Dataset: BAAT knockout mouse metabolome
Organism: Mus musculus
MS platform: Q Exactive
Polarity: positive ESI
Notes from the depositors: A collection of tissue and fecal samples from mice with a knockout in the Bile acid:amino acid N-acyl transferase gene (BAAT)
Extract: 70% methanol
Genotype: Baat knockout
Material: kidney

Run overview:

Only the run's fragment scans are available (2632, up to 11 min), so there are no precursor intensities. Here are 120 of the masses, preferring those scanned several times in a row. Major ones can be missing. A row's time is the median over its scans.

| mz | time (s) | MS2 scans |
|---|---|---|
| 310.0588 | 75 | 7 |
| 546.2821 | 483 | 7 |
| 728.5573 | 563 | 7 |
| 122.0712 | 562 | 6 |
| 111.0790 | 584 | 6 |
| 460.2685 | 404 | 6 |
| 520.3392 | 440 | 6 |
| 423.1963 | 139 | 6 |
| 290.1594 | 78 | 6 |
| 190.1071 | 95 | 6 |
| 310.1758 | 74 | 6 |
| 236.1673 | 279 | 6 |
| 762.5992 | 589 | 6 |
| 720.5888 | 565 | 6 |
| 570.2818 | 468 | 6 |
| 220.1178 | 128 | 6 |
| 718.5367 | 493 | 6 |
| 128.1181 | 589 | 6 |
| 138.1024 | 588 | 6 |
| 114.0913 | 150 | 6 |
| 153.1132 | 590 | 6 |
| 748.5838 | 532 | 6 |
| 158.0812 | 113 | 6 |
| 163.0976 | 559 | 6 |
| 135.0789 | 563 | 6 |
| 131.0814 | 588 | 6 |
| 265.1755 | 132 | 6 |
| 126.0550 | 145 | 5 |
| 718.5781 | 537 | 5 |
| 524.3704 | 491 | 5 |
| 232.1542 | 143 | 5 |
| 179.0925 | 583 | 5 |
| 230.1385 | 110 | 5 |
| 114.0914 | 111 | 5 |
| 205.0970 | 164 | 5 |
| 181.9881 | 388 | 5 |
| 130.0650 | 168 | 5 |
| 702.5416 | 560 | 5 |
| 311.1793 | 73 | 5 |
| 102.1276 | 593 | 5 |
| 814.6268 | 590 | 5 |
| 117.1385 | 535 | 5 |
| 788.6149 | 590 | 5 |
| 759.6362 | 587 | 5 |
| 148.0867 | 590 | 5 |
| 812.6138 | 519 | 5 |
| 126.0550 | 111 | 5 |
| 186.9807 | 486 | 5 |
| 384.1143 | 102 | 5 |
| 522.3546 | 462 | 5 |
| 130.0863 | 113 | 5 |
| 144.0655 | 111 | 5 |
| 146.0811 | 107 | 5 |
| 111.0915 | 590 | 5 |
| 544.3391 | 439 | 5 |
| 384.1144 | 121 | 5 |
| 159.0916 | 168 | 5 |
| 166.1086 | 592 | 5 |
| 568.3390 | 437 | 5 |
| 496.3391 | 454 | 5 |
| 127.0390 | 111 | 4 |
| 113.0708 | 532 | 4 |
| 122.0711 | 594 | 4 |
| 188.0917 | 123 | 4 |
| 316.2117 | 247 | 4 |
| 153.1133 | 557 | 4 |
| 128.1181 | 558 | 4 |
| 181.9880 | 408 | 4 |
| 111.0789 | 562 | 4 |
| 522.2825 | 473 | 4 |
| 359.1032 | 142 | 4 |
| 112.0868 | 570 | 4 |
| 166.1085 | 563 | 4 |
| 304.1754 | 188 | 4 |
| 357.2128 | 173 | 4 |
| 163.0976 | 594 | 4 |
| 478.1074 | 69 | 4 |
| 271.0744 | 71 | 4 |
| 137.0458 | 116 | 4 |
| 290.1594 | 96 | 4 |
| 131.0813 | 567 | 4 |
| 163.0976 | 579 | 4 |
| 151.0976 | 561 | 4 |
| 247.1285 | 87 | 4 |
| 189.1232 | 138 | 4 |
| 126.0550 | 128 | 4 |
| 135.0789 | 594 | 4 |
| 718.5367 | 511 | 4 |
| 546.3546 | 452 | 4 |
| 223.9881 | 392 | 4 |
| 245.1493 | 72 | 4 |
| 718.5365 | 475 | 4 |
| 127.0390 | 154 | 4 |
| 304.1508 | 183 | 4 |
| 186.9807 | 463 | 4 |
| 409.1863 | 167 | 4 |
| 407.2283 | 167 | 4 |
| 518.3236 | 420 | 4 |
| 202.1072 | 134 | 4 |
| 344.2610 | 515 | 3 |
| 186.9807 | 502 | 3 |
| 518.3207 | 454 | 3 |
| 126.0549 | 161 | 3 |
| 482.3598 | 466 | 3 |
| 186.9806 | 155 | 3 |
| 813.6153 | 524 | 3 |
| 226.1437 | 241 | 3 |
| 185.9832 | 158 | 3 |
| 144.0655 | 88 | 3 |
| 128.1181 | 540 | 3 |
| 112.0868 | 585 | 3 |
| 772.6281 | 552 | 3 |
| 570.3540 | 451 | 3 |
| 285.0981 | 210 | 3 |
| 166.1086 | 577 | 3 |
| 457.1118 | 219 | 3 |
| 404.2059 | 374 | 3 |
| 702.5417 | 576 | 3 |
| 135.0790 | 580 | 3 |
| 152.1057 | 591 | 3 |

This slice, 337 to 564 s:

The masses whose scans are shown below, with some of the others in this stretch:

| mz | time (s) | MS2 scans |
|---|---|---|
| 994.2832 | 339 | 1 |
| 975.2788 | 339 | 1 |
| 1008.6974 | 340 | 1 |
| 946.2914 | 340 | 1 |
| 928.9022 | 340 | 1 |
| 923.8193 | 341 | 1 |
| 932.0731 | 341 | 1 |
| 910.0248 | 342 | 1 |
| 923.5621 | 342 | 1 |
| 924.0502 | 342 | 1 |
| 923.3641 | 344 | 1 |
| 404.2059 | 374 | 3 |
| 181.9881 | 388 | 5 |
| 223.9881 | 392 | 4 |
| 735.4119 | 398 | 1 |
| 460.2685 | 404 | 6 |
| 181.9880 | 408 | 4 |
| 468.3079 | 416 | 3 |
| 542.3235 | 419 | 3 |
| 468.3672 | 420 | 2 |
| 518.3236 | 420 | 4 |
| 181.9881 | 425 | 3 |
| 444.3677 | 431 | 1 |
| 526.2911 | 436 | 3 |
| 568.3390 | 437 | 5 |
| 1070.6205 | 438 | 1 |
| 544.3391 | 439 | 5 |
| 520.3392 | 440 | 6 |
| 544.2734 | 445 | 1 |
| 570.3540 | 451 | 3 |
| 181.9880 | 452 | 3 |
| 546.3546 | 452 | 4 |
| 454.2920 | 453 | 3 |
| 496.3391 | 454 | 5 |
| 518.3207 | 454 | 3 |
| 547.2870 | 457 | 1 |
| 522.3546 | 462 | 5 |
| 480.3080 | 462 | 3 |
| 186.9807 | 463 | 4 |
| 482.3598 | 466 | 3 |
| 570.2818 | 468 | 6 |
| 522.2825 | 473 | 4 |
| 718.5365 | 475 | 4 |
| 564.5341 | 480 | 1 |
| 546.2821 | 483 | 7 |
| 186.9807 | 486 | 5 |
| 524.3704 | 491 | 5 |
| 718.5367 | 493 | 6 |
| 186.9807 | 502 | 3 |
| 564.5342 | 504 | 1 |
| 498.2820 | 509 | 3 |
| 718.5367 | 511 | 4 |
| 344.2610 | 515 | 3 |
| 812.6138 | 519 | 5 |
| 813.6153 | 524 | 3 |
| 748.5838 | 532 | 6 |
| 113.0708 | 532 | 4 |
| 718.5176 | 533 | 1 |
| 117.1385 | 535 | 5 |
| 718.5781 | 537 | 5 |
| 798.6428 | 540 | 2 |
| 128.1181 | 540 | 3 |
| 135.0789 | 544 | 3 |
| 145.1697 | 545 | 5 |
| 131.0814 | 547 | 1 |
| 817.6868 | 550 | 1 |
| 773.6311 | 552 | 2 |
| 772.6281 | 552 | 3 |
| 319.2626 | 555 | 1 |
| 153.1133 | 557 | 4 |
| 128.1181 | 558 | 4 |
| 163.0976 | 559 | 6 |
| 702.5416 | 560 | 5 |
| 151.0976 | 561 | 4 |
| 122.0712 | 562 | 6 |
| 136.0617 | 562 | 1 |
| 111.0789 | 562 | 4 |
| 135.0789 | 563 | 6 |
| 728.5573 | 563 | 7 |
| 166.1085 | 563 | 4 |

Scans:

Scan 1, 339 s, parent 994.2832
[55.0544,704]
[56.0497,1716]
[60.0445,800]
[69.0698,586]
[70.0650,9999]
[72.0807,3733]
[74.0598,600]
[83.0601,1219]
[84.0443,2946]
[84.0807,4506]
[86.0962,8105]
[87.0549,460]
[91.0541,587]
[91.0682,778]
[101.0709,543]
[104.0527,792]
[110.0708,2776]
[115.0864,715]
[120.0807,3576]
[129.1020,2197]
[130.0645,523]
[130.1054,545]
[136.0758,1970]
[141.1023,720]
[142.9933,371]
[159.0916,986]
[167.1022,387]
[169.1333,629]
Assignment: Small ions: 169.1333 C9H17N2O+, 159.0916 C10H11N2+, 141.1023 C7H13N2O+, 136.0758 C8H10NO+, 130.0645 C9H8N+, 129.1020 C6H13N2O+, 120.0807 C8H10N+, 115.0864 C5H11N2O+, 110.0708 C5H8N3+, 101.0709 C4H9N2O+, 91.0541 C7H7+, 86.0962 C5H12N+, 84.0807 C5H10N+, 84.0443 C4H6NO+, 83.0601 C4H7N2+, 74.0598 C3H8NO+, 72.0807 C4H10N+, 70.0650 C4H8N+, 69.0698 C5H9+, 60.0445 C2H6NO+, 56.0497 C3H6N+, 55.0544 C4H7+. Commonly read as 136.0758 (tyrosine immonium), 120.0807 (phenylalanine immonium), 110.0708 (histidine immonium), though other structures fit.

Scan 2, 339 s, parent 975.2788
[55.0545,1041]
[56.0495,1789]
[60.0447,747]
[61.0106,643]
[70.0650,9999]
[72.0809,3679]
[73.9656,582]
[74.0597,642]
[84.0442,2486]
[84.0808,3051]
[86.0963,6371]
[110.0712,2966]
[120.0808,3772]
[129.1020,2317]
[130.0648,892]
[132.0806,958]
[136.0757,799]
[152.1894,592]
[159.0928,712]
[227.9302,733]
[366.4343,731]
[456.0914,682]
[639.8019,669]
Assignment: Small ions: 136.0757 C8H10NO+, 132.0806 C9H10N+, 130.0648 C9H8N+, 129.1020 C6H13N2O+, 120.0808 C8H10N+, 110.0712 C5H8N3+, 86.0963 C5H12N+, 84.0808 C5H10N+, 84.0442 C4H6NO+, 74.0597 C3H8NO+, 72.0809 C4H10N+, 70.0650 C4H8N+, 60.0447 C2H6NO+, 56.0495 C3H6N+, 55.0545 C4H7+. Commonly read as 120.0808 (phenylalanine immonium), 110.0712 (histidine immonium), 86.0963 (leucine or isoleucine immonium), though other structures fit.

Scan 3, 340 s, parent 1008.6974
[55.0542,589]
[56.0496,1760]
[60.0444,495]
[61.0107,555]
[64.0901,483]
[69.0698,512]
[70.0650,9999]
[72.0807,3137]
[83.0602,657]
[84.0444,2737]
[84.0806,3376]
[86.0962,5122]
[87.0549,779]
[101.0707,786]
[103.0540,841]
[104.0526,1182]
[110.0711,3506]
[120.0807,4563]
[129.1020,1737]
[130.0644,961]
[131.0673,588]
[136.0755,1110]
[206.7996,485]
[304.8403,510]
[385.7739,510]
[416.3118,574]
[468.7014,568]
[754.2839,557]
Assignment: Small ions: 136.0755 C8H10NO+, 130.0644 C9H8N+, 129.1020 C6H13N2O+, 120.0807 C8H10N+, 110.0711 C5H8N3+, 103.0540 C8H7+, 101.0707 C4H9N2O+, 87.0549 C3H7N2O+, 86.0962 C5H12N+, 84.0806 C5H10N+, 84.0444 C4H6NO+, 83.0602 C4H7N2+, 72.0807 C4H10N+, 70.0650 C4H8N+, 69.0698 C5H9+, 56.0496 C3H6N+, 55.0542 C4H7+. Commonly read as 120.0807 (phenylalanine immonium), 110.0711 (histidine immonium), 86.0962 (leucine or isoleucine immonium), though other structures fit.

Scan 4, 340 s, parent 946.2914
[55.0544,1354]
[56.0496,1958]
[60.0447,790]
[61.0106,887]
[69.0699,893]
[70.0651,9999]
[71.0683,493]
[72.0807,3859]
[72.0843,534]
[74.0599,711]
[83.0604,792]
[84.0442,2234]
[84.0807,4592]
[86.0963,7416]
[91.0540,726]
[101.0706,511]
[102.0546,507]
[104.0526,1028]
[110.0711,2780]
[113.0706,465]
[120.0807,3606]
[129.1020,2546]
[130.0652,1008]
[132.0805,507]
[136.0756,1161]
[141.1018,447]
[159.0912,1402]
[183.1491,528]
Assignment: Small ions: 159.0912 C10H11N2+, 136.0756 C8H10NO+, 132.0805 C9H10N+, 130.0652 C9H8N+, 129.1020 C6H13N2O+, 120.0807 C8H10N+, 110.0711 C5H8N3+, 102.0546 C4H8NO2+, 101.0706 C4H9N2O+, 91.0540 C7H7+, 86.0963 C5H12N+, 84.0807 C5H10N+, 84.0442 C4H6NO+, 83.0604 C4H7N2+, 74.0599 C3H8NO+, 72.0807 C4H10N+, 70.0651 C4H8N+, 69.0699 C5H9+, 60.0447 C2H6NO+, 56.0496 C3H6N+, 55.0544 C4H7+. Commonly read as 120.0807 (phenylalanine immonium), 110.0711 (histidine immonium), 86.0963 (leucine or isoleucine immonium), though other structures fit.

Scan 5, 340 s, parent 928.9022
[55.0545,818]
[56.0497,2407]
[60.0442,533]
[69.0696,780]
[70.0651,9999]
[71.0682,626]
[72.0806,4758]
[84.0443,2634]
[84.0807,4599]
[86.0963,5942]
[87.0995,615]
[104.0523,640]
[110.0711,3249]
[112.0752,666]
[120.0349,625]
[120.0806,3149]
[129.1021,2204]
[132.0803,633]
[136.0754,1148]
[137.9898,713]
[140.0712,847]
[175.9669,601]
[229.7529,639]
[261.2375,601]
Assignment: Small ions: 136.0754 C8H10NO+, 132.0803 C9H10N+, 129.1021 C6H13N2O+, 120.0806 C8H10N+, 112.0752 C6H10NO+, 110.0711 C5H8N3+, 86.0963 C5H12N+, 84.0807 C5H10N+, 84.0443 C4H6NO+, 72.0806 C4H10N+, 70.0651 C4H8N+, 69.0696 C5H9+, 60.0442 C2H6NO+, 56.0497 C3H6N+, 55.0545 C4H7+. Commonly read as 120.0806 (phenylalanine immonium), 110.0711 (histidine immonium), 86.0963 (leucine or isoleucine immonium), though other structures fit.

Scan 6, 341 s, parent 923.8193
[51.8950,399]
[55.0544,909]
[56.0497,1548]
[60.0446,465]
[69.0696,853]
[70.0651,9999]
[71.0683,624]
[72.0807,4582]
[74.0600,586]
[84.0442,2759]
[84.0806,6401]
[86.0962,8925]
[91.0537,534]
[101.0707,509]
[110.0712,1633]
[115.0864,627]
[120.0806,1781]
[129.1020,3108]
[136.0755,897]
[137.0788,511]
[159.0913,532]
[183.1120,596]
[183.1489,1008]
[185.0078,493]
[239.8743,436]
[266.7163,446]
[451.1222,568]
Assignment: Small ions: 159.0913 C10H11N2+, 136.0755 C8H10NO+, 129.1020 C6H13N2O+, 120.0806 C8H10N+, 115.0864 C5H11N2O+, 110.0712 C5H8N3+, 101.0707 C4H9N2O+, 91.0537 C7H7+, 86.0962 C5H12N+, 84.0806 C5H10N+, 84.0442 C4H6NO+, 74.0600 C3H8NO+, 72.0807 C4H10N+, 70.0651 C4H8N+, 69.0696 C5H9+, 56.0497 C3H6N+, 55.0544 C4H7+. Commonly read as 120.0806 (phenylalanine immonium), 110.0712 (histidine immonium), 86.0962 (leucine or isoleucine immonium), though other structures fit.

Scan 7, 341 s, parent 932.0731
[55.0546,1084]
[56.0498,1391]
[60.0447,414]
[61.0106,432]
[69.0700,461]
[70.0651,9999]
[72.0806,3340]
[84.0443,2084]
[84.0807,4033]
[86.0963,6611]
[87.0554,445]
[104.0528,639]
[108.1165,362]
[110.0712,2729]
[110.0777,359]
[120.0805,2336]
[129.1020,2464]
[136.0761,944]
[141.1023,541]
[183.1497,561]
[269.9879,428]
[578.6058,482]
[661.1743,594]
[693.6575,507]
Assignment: Small ions: 141.1023 C7H13N2O+, 136.0761 C8H10NO+, 129.1020 C6H13N2O+, 120.0805 C8H10N+, 110.0712 C5H8N3+, 86.0963 C5H12N+, 84.0807 C5H10N+, 84.0443 C4H6NO+, 72.0806 C4H10N+, 70.0651 C4H8N+, 56.0498 C3H6N+, 55.0546 C4H7+. Commonly read as 120.0805 (phenylalanine immonium), 110.0712 (histidine immonium), 86.0963 (leucine or isoleucine immonium), though other structures fit.

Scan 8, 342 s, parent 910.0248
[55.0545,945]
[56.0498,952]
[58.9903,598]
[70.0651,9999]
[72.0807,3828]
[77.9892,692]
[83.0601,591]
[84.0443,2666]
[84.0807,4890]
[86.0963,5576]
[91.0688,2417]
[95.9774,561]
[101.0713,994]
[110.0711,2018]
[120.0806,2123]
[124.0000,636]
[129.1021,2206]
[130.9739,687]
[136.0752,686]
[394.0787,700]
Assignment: Small ions: 136.0752 C8H10NO+, 129.1021 C6H13N2O+, 120.0806 C8H10N+, 110.0711 C5H8N3+, 101.0713 C4H9N2O+, 86.0963 C5H12N+, 84.0807 C5H10N+, 84.0443 C4H6NO+, 83.0601 C4H7N2+, 72.0807 C4H10N+, 70.0651 C4H8N+, 56.0498 C3H6N+, 55.0545 C4H7+. Commonly read as 120.0806 (phenylalanine immonium), 110.0711 (histidine immonium), 86.0963 (leucine or isoleucine immonium), though other structures fit.

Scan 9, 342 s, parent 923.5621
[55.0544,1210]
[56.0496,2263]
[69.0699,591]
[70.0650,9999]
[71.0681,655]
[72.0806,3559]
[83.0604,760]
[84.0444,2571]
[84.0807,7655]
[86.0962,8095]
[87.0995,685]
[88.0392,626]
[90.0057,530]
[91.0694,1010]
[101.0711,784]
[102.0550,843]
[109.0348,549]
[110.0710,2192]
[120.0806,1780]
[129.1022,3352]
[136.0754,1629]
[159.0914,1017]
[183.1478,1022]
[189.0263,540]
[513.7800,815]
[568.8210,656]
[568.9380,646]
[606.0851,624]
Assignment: Small ions: 159.0914 C10H11N2+, 136.0754 C8H10NO+, 129.1022 C6H13N2O+, 120.0806 C8H10N+, 110.0710 C5H8N3+, 102.0550 C4H8NO2+, 101.0711 C4H9N2O+, 88.0392 C3H6NO2+, 86.0962 C5H12N+, 84.0807 C5H10N+, 84.0444 C4H6NO+, 83.0604 C4H7N2+, 72.0806 C4H10N+, 70.0650 C4H8N+, 69.0699 C5H9+, 56.0496 C3H6N+, 55.0544 C4H7+. Commonly read as 136.0754 (tyrosine immonium), 120.0806 (phenylalanine immonium), 110.0710 (histidine immonium), though other structures fit.

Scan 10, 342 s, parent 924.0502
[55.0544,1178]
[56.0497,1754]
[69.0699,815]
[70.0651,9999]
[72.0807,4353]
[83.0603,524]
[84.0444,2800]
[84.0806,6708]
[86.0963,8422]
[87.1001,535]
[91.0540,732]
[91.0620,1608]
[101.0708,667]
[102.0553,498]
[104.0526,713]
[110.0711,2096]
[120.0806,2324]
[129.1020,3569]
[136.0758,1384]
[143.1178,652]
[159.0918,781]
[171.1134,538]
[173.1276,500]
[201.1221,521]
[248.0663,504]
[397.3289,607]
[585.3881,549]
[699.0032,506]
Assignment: Small ions: 159.0918 C10H11N2+, 143.1178 C7H15N2O+, 136.0758 C8H10NO+, 129.1020 C6H13N2O+, 120.0806 C8H10N+, 110.0711 C5H8N3+, 101.0708 C4H9N2O+, 91.0540 C7H7+, 86.0963 C5H12N+, 84.0806 C5H10N+, 84.0444 C4H6NO+, 83.0603 C4H7N2+, 72.0807 C4H10N+, 70.0651 C4H8N+, 69.0699 C5H9+, 56.0497 C3H6N+, 55.0544 C4H7+. Commonly read as 120.0806 (phenylalanine immonium), 110.0711 (histidine immonium), 86.0963 (leucine or isoleucine immonium), though other structures fit.

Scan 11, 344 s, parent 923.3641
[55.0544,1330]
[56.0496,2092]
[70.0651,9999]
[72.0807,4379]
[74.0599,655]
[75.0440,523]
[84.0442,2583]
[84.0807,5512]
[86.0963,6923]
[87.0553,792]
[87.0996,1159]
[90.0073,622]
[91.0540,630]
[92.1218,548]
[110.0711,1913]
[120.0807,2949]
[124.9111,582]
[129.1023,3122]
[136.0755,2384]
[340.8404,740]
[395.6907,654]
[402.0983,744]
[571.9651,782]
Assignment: Small ions: 136.0755 C8H10NO+, 129.1023 C6H13N2O+, 120.0807 C8H10N+, 110.0711 C5H8N3+, 91.0540 C7H7+, 87.0553 C3H7N2O+, 86.0963 C5H12N+, 84.0807 C5H10N+, 84.0442 C4H6NO+, 75.0440 C3H7O2+, 74.0599 C3H8NO+, 72.0807 C4H10N+, 70.0651 C4H8N+, 56.0496 C3H6N+, 55.0544 C4H7+. Commonly read as 136.0755 (tyrosine immonium), 120.0807 (phenylalanine immonium), 110.0711 (histidine immonium), though other structures fit.

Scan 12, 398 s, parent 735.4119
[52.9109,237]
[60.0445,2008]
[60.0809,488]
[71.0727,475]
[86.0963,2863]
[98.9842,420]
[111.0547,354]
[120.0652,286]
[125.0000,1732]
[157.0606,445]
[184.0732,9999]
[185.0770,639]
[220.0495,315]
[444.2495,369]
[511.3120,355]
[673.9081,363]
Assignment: Small ions: 86.0963 C5H12N+, 60.0445 C2H6NO+.

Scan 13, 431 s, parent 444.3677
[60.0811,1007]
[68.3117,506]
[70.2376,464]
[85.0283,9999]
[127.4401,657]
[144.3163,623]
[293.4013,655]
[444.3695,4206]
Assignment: Probably CAR 18:0;O, C25H49NO5, as [M+H]+. (p = 0.86).
Peak assignments:
  m/z 60.0811 C3H10N+
  m/z 85.0283 C4H5O2+
  m/z 444.3695 C25H50NO5+ precursor

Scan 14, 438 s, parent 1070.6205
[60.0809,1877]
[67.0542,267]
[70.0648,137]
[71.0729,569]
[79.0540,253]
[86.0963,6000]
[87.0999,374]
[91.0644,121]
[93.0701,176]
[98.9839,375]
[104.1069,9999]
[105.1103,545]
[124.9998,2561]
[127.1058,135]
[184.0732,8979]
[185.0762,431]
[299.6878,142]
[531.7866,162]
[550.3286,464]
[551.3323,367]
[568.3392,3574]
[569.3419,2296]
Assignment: Small ions: 104.1069 C5H14NO+, 86.0963 C5H12N+, 60.0809 C3H10N+. Commonly read as 104.1069 (choline), though other structures fit.

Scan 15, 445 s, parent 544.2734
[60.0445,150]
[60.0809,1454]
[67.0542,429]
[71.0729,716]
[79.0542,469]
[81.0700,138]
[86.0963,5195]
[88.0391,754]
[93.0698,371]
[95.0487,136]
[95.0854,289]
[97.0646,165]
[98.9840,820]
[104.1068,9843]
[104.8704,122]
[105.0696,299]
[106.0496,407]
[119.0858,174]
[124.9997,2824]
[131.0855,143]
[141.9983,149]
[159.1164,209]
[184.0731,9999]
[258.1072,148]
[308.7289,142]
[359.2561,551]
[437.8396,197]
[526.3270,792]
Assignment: Small ions: 104.1068 C5H14NO+, 88.0391 C3H6NO2+, 86.0963 C5H12N+, 60.0809 C3H10N+. Commonly read as 104.1068 (choline), though other structures fit.

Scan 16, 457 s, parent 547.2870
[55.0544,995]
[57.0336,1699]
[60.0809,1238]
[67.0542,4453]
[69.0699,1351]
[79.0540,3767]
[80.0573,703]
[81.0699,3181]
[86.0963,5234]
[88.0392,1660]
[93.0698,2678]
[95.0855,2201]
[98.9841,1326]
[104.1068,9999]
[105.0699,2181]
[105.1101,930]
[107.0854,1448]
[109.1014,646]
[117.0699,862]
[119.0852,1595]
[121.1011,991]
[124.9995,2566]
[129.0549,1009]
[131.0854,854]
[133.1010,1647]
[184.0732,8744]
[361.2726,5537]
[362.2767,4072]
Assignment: A weak lead: LPS 20:4, C26H44NO9P, [M+H]+. What was isolated is the M+1 isotope of that ion. (p = 0.62)

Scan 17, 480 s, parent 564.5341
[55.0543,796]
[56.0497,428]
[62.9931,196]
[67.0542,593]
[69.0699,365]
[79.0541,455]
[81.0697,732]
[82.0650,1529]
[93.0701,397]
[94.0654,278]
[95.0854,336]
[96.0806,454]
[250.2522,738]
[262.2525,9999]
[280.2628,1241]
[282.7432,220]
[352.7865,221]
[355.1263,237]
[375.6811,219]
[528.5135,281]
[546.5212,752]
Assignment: A weak lead: Cer 36:2;O2, C36H69NO3, [M+H]+. (p = 0.53).
Peak assignments:
  m/z 55.0543 C4H7+
  m/z 56.0497 C3H6N+
  m/z 67.0542 C5H7+
  m/z 79.0541 C6H7+
  m/z 81.0697 C6H9+
  m/z 82.0650 C5H8N+
  m/z 96.0806 C6H10N+
  m/z 250.2522 C17H32N+
  m/z 262.2525 C18H32N+
  m/z 280.2628 C18H34NO+

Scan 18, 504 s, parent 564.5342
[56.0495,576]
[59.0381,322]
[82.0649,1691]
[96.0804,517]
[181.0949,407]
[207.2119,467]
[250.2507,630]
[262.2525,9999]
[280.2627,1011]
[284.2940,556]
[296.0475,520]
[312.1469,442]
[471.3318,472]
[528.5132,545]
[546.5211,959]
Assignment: A weak lead: Cer 36:2;O2, C36H69NO3, [M+H]+. (p = 0.62).
Peak assignments:
  m/z 56.0495 C3H6N+
  m/z 82.0649 C5H8N+
  m/z 96.0804 C6H10N+
  m/z 262.2525 C18H32N+
  m/z 280.2627 C18H34NO+
  m/z 284.2940 C18H38NO+
  m/z 528.5132 C36H66NO+

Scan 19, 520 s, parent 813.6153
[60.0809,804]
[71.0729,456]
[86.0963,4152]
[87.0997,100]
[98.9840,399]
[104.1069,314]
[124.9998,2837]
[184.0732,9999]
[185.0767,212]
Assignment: A weak lead: PC 38:3, C46H86NO8P, [M+H]+. What was isolated is the M+1 isotope of that ion. (p = 0.67)

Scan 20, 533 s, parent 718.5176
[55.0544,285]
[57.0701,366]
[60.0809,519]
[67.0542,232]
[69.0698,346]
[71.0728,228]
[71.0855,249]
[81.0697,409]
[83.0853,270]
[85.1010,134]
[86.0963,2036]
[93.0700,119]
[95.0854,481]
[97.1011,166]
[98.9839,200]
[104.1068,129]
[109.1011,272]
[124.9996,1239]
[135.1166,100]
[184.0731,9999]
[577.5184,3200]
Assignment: Tentative formulas, best first: C42H73NO6P+ 0.22. Small ions: 86.0963 C5H12N+, 60.0809 C3H10N+.

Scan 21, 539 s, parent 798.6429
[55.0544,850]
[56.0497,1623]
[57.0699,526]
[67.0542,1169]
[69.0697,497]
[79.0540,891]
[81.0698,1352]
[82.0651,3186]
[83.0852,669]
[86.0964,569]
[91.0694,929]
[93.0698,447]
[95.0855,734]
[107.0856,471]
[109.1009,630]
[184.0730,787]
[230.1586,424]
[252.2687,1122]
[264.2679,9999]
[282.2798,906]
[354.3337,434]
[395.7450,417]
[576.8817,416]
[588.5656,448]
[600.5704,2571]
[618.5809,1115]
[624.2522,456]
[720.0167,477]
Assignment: A weak lead: HexCer 40:2;O3, C46H87NO9, [M+H]+. (p = 0.61).
Peak assignments:
  m/z 55.0544 C4H7+
  m/z 56.0497 C3H6N+
  m/z 57.0699 C4H9+
  m/z 67.0542 C5H7+
  m/z 69.0697 C5H9+
  m/z 79.0540 C6H7+
  m/z 81.0698 C6H9+
  m/z 82.0651 C5H8N+
  m/z 83.0852 C6H11+
  m/z 86.0964 C5H12N+
  m/z 93.0698 C7H9+
  m/z 95.0855 C7H11+
  m/z 107.0856 C8H11+
  m/z 109.1009 C8H13+
  m/z 252.2687 C17H34N+
  m/z 264.2679 C18H34N+
  m/z 282.2798 C18H36NO+
  m/z 600.5704 C40H74NO2+
  m/z 618.5809 C40H76NO3+

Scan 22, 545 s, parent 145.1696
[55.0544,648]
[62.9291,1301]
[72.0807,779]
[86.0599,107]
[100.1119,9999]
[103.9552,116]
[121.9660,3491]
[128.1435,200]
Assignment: Tentative composition C8H21N2+. (p = 0.71). Likely class: Organonitrogen compounds.
Peak assignments:
  m/z 55.0544 C4H7+
  m/z 72.0807 C4H10N+
  m/z 100.1119 C6H14N+
Candidates for C8H20N2 [M+H]+, with the chance of each:
  1-N,1-N,3-N,3-N-tetramethylbutane-1,3-diamine, CC(CCN(C)C)N(C)C (10%)
  N',N'-dimethylhexane-1,6-diamine, CN(C)CCCCCCN (7%)
  N,N'-diethylbutane-1,4-diamine, CCNCCCCNCC (4%)
  none of these (79%)

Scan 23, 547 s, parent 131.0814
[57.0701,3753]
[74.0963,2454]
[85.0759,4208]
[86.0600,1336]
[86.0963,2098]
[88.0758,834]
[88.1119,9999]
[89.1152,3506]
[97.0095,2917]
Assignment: Tentative composition C5H11N2O2+.

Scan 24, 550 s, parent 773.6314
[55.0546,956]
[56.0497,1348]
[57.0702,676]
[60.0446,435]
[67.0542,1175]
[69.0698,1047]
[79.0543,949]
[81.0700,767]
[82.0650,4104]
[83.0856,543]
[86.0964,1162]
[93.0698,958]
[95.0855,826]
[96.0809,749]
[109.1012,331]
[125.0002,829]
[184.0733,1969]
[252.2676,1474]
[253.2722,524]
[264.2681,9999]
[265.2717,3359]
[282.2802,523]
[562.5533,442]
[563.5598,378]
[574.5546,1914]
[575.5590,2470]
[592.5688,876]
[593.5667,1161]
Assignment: Probably HexCer 38:1;O3, C44H85NO9, as [M+H]+. What was isolated is the M+1 isotope of that ion. (p = 0.84)

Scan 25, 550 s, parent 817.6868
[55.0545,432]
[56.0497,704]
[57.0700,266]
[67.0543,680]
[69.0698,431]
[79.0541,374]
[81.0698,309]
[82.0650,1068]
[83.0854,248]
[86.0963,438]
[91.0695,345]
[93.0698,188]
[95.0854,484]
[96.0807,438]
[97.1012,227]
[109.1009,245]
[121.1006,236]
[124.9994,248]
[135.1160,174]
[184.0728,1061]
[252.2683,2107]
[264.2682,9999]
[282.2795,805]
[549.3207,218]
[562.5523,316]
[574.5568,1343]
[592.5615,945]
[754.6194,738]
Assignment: Tentative composition C46H93N2O9+. (p = 0.67).
Peak assignments:
  m/z 55.0545 C4H7+
  m/z 56.0497 C3H6N+
  m/z 67.0543 C5H7+
  m/z 69.0698 C5H9+
  m/z 82.0650 C5H8N+
  m/z 86.0963 C5H12N+
  m/z 95.0854 C7H11+
  m/z 96.0807 C6H10N+
  m/z 252.2683 C17H34N+
  m/z 264.2682 C18H34N+
  m/z 282.2795 C18H36NO+
  m/z 754.6194 C44H84NO8+

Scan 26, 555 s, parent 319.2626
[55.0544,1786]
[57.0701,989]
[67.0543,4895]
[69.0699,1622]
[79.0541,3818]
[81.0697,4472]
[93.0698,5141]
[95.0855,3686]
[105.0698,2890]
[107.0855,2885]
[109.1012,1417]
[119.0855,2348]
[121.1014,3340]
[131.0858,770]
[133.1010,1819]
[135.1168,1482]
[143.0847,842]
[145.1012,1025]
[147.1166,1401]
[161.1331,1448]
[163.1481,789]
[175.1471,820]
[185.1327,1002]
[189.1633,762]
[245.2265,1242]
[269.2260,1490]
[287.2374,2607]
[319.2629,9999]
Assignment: A weak lead: FA 20:3;O methyl ester, C21H36O3, [M+H-H2O]+. (p = 0.73).
Peak assignments:
  m/z 55.0544 C4H7+
  m/z 57.0701 C4H9+
  m/z 67.0543 C5H7+
  m/z 69.0699 C5H9+
  m/z 79.0541 C6H7+
  m/z 81.0697 C6H9+
  m/z 93.0698 C7H9+
  m/z 95.0855 C7H11+
  m/z 105.0698 C8H9+
  m/z 107.0855 C8H11+
  m/z 109.1012 C8H13+
  m/z 119.0855 C9H11+
  m/z 121.1014 C9H13+
  m/z 131.0858 C10H11+
  m/z 133.1010 C10H13+
  m/z 135.1168 C10H15+
  m/z 143.0847 C11H11+
  m/z 145.1012 C11H13+
  m/z 147.1166 C11H15+
  m/z 161.1331 C12H17+
  m/z 163.1481 C12H19+
  m/z 175.1471 C13H19+
  m/z 189.1633 C14H21+
  m/z 245.2265 C18H29+
  m/z 269.2260 C20H29+
  m/z 287.2374 C20H31O+
  m/z 319.2629 C21H35O2+ precursor

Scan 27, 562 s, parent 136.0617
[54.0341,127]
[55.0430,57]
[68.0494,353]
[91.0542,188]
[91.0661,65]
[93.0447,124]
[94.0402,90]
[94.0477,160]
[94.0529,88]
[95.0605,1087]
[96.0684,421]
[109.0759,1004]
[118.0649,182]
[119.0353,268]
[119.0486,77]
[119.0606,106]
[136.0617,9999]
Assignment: Composition C5H6N5+; not identified further.

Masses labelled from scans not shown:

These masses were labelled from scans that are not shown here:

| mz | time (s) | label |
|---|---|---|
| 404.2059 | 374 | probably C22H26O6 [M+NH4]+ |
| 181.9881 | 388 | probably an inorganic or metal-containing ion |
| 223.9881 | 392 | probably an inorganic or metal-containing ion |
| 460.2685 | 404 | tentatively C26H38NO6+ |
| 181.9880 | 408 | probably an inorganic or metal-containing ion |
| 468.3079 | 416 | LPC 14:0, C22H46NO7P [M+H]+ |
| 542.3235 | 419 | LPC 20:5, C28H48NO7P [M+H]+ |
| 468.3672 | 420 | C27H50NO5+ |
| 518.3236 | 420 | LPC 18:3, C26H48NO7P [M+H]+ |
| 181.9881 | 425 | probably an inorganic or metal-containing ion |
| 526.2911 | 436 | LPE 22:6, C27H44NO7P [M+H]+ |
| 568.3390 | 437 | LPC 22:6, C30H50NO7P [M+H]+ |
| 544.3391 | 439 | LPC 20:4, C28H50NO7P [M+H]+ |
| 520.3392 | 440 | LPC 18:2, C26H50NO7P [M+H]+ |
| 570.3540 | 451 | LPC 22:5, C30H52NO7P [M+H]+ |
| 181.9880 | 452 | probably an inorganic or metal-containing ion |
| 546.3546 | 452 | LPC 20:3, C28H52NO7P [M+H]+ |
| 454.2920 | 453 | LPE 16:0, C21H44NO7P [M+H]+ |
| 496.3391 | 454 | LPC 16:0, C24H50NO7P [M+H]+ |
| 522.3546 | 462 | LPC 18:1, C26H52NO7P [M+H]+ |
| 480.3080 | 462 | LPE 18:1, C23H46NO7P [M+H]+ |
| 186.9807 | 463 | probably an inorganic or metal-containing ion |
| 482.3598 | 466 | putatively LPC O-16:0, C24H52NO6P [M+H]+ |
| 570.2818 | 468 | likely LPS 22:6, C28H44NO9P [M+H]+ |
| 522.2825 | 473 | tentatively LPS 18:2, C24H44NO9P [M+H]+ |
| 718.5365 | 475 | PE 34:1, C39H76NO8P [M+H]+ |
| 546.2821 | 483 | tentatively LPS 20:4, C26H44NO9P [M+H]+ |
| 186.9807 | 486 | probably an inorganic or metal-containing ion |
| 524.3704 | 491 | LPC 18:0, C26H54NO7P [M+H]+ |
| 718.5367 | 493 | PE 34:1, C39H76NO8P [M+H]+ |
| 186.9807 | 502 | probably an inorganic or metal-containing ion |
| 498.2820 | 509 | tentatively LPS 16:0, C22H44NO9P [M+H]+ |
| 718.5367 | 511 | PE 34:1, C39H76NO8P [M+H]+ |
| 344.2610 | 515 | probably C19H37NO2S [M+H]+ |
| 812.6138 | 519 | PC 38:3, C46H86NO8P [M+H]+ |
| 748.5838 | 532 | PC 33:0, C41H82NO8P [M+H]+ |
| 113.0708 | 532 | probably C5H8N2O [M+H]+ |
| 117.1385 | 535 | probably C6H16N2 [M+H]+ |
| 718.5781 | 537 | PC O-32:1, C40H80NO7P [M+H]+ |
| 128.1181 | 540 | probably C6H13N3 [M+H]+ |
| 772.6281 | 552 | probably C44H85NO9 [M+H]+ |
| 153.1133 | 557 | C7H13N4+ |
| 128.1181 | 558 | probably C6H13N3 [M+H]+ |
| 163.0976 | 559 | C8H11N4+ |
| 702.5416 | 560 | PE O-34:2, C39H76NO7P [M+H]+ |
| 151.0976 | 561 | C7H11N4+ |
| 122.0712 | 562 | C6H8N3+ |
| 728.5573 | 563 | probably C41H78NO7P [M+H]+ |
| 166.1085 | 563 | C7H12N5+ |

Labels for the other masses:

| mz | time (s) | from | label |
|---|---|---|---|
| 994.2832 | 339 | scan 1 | unknown |
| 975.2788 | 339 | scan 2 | unknown |
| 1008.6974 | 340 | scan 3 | unknown |
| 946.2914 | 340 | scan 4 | unknown |
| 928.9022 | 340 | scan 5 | unknown |
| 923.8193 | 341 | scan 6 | unknown |
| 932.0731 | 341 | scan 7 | unknown |
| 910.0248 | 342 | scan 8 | unknown |
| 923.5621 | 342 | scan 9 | unknown |
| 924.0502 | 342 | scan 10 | unknown |
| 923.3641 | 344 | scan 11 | unknown |
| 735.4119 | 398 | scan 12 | unknown |
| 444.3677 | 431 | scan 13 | likely CAR 18:0;O, C25H49NO5 [M+H]+ |
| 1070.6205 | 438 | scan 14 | unknown |
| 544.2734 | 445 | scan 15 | unknown |
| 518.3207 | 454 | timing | probably [M+Na]+ of the molecule that gives 496.3391 (LPC 16:0) |
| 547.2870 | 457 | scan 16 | perhaps an isotope peak of C26H45NO9P+ |
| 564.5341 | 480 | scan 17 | tentatively Cer 36:2;O2, C36H69NO3 [M+H]+ |
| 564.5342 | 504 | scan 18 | tentatively Cer 36:2;O2, C36H69NO3 [M+H]+ |
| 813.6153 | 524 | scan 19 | perhaps an isotope peak of C46H87NO8P+ |
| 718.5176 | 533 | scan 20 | unknown |
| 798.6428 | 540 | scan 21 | tentatively HexCer 40:2;O3, C46H87NO9 [M+H]+ |
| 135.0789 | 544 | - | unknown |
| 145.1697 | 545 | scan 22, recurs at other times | tentatively C8H21N2+ (perhaps background, or a peak's tail) |
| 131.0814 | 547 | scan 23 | tentatively C5H11N2O2+ |
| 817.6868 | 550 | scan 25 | tentatively C46H93N2O9+ |
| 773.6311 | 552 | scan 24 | perhaps an isotope peak of C44H86NO9+ |
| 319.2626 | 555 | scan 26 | tentatively FA 20:3;O methyl ester, C21H36O3 [M+H-H2O]+ |
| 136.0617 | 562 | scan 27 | probably C5H6N5+ |
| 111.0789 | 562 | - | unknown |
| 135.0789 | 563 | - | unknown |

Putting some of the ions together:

- At 454 s, 2 masses probably come from one molecule, LPC 16:0 (C24H50NO7P): 496.3391 [M+H]+ and 518.3207 [M+Na]+.